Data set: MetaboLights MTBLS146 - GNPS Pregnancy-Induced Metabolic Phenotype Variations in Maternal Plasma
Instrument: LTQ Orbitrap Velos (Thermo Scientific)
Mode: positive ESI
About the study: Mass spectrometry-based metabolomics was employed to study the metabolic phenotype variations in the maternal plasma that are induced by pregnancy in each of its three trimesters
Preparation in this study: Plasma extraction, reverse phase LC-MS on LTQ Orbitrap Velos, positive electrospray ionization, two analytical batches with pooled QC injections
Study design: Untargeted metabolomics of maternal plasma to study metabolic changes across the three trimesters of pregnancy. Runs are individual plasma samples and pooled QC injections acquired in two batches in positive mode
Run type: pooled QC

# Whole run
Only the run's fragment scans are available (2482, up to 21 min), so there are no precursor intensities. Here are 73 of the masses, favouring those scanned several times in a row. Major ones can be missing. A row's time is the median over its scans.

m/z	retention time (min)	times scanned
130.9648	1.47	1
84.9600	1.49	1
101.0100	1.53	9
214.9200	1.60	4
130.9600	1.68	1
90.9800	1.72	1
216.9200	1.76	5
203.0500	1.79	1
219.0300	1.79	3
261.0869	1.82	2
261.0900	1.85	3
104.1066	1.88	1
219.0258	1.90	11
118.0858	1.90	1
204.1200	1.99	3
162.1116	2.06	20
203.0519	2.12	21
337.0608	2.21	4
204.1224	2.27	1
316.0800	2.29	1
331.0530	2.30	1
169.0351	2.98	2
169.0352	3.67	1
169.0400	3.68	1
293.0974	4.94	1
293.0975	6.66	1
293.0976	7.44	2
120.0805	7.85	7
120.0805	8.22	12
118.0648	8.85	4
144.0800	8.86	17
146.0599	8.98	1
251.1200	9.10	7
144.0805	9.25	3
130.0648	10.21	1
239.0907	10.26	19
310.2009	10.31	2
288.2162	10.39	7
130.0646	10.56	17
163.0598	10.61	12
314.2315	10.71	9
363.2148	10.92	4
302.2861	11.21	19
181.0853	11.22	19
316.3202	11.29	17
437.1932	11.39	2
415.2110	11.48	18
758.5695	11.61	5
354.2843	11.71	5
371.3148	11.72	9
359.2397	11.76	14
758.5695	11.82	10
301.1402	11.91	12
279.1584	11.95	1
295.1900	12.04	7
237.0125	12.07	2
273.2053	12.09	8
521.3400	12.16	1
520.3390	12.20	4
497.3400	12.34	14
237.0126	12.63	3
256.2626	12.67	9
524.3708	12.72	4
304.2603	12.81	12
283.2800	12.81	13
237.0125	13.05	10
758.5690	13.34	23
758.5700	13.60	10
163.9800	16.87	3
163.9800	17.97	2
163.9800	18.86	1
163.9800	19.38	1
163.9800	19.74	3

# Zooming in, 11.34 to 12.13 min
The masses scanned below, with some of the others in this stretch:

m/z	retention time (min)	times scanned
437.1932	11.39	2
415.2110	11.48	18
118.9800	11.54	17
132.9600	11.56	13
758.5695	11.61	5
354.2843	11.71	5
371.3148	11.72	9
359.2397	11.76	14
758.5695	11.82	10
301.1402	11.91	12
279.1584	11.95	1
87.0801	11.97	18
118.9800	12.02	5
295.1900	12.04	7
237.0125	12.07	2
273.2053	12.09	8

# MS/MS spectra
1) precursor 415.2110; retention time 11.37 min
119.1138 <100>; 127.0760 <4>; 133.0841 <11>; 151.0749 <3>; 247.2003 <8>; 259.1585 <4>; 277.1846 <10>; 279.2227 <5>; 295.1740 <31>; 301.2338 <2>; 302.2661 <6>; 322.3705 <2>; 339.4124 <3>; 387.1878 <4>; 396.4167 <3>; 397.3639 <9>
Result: Best ion formula, uncertain: C22H32NaO6+. A better scan would help confirm this. Much of the strong signal is not assigned to this ion.

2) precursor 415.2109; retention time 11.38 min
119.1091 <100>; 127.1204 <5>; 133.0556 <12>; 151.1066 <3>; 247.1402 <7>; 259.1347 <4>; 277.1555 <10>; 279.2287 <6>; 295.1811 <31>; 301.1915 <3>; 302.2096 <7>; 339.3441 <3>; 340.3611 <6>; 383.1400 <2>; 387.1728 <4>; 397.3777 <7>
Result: Best ion formula, uncertain: C22H32NaO6+. A better scan would help confirm this. Much of the strong signal is not assigned to this ion.

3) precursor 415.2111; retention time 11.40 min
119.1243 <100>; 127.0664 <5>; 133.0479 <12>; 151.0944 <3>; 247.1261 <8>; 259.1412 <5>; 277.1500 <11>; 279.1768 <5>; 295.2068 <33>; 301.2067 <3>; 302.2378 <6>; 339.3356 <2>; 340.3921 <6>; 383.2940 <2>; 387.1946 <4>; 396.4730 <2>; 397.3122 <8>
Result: Best ion formula, uncertain: C24H31O6+. A better scan would help confirm this. Much of the strong signal is not assigned to this ion.

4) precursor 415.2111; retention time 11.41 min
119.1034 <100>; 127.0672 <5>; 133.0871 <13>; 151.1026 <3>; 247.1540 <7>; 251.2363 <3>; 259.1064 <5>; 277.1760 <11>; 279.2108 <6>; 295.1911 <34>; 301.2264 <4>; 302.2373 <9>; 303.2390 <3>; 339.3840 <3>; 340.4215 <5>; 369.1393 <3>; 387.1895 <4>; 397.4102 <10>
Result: Best ion formula, uncertain: C22H32NaO6+. A better scan would help confirm this. Much of the strong signal is not assigned to this ion.

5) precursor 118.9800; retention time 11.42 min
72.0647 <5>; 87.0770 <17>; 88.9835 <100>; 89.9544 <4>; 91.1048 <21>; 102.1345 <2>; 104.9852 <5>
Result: Likely inorganic or metal-containing ion. A better scan would help confirm this. Confidence 0.78.

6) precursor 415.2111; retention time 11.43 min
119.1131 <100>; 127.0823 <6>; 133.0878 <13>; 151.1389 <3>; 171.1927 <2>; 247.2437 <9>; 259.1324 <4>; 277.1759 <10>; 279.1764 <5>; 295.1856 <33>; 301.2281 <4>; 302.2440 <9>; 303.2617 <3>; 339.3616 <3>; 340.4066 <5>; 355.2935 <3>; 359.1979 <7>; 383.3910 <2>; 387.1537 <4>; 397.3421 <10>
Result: Best ion formula, uncertain: C22H32NaO6+. A better scan would help confirm this. Much of the strong signal is not assigned to this ion.

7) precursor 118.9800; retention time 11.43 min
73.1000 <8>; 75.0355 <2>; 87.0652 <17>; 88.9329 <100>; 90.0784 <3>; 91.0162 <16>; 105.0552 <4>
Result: Likely inorganic or metal-containing ion. A better scan would help confirm this. Confidence 0.78.

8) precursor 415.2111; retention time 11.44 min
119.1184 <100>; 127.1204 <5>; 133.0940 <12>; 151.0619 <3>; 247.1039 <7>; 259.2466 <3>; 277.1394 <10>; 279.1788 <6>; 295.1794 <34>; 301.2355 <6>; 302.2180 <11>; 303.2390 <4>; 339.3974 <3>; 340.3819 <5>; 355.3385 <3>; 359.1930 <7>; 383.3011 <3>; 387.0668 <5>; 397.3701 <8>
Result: Best ion formula, uncertain: C24H31O6+. A better scan would help confirm this. Much of the strong signal is not assigned to this ion.

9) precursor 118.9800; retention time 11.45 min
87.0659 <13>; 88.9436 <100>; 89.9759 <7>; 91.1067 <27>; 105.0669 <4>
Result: Likely inorganic or metal-containing ion. A better scan would help confirm this. Confidence 0.78.

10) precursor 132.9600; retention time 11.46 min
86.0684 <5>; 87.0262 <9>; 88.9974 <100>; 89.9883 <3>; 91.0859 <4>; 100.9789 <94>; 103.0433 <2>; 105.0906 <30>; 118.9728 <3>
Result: Likely inorganic or metal-containing ion. A better scan would help confirm this. Confidence 0.78.

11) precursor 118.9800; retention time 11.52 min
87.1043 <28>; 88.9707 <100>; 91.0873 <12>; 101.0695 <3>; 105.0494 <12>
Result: Likely inorganic or metal-containing ion. A better scan would help confirm this. Confidence 0.78.

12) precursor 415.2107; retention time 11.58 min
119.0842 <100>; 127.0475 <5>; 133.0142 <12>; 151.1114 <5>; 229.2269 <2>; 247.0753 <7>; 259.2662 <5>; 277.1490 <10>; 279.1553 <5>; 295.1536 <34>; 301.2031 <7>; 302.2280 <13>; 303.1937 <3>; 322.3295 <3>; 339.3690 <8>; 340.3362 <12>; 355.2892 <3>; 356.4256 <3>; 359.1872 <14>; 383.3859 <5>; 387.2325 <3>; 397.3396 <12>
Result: Best ion formula, uncertain: C24H31O6+. A better scan would help confirm this. Confidence 0.77.
Annotated peaks:
119.0842 C9H11+
133.0142 C4H5O5+
151.1114 C10H15O+
295.1536 C16H23O5+
359.1872 C21H27O5+ (C3H4O lost)

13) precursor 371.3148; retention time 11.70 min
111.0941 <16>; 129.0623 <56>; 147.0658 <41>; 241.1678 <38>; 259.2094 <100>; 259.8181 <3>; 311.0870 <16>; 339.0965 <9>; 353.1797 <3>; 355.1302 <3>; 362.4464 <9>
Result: Best ion formula, uncertain: C22H43O4+. A better scan would help confirm this. Much of the strong signal is not assigned to this ion.

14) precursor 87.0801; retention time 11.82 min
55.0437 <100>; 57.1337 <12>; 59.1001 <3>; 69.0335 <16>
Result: Best ion formula, uncertain: C5H11O+. A better scan would help confirm this. Much of the strong signal is not assigned to this ion.

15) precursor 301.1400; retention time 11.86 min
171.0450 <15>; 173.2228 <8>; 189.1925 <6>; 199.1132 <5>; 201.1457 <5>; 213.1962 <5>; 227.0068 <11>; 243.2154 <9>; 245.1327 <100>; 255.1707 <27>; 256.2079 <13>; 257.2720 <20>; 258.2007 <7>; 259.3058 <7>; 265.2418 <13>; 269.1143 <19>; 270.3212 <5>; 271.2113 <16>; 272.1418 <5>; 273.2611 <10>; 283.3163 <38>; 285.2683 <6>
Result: Best ion formula, uncertain: C16H22NaO4+. Another ion of the same compound would help confirm this. Much of the strong signal is not assigned to this ion.

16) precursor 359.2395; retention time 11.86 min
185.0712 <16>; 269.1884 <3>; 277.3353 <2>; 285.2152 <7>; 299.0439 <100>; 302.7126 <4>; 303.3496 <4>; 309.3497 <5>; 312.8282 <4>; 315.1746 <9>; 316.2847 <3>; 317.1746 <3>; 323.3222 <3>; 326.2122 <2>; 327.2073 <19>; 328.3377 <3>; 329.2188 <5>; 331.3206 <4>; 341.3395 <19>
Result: Likely siloxane background ion. A better scan would help confirm this. Confidence 0.93.

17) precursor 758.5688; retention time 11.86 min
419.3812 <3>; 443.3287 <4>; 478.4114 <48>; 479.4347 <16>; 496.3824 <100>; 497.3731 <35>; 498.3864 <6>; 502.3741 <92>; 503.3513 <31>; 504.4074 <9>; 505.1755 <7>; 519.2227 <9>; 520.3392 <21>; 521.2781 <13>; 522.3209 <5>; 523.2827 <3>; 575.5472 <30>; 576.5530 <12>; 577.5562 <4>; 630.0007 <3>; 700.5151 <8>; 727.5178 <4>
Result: Best ion formula, uncertain: C42H81NO8P+. A better scan would help confirm this.

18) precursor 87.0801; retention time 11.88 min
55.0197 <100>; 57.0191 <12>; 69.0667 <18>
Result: The ion is C5H11O+. A better scan would help confirm this. Much of the strong signal is not assigned to this ion.

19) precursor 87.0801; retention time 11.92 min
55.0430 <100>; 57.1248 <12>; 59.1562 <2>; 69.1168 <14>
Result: Best ion formula, uncertain: C5H11O+. A better scan would help confirm this. Much of the strong signal is not assigned to this ion.

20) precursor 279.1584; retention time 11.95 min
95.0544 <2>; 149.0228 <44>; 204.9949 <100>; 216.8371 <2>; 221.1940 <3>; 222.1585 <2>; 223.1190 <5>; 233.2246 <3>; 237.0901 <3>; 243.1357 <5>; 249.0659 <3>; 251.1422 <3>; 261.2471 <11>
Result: The ion is C16H23O4+. A better scan would help confirm this. Much of the strong signal is not assigned to this ion.

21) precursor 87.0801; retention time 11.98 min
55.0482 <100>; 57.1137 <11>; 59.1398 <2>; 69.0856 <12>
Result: Best ion formula, uncertain: C5H11O+. A better scan would help confirm this. Much of the strong signal is not assigned to this ion.

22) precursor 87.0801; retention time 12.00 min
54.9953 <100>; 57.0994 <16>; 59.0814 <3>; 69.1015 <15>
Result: The ion is C5H11O+. A better scan would help confirm this. Much of the strong signal is not assigned to this ion.

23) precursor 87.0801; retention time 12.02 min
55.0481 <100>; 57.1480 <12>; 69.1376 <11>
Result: Best ion formula, uncertain: C5H11O+. A better scan would help confirm this. Much of the strong signal is not assigned to this ion.

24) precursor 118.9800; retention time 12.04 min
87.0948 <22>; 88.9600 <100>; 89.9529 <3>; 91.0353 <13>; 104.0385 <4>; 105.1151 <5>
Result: Likely inorganic or metal-containing ion. A better scan would help confirm this. Confidence 0.78.

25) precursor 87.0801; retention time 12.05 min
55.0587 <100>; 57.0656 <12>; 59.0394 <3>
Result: Best ion formula, uncertain: C5H11O+. Much of the strong signal is not assigned to this ion.

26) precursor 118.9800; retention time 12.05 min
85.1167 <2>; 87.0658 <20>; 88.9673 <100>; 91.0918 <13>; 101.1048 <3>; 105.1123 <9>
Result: Likely inorganic or metal-containing ion. A better scan would help confirm this. Confidence 0.78.

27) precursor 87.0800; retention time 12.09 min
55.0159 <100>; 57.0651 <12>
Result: Best ion formula, uncertain: C5H11O+. A better scan would help confirm this. Much of the strong signal is not assigned to this ion.

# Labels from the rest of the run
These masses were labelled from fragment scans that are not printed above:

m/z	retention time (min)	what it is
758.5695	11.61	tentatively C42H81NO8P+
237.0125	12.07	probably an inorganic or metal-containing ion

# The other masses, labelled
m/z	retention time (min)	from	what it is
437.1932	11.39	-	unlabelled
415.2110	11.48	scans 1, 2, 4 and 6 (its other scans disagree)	tentatively C22H32NaO6+ (the spectrum may be mixed)
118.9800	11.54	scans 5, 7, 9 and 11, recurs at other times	probably an inorganic or metal-containing ion (perhaps background, or a peak's tail)
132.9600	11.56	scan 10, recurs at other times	probably an inorganic or metal-containing ion (perhaps background, or a peak's tail)
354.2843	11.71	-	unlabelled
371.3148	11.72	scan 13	tentatively C22H43O4+ (the spectrum may be mixed)
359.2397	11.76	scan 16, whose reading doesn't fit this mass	unlabelled
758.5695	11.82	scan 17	tentatively C42H81NO8P+
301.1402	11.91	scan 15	tentatively C16H22NaO4+ (the spectrum may be mixed)
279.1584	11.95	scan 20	probably C16H23O4+ (the spectrum may be mixed)
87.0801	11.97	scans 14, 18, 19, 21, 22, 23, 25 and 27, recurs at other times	tentatively C5H11O+ (the spectrum may be mixed) (perhaps background, or a peak's tail)
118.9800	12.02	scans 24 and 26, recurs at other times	probably an inorganic or metal-containing ion (perhaps background, or a peak's tail)
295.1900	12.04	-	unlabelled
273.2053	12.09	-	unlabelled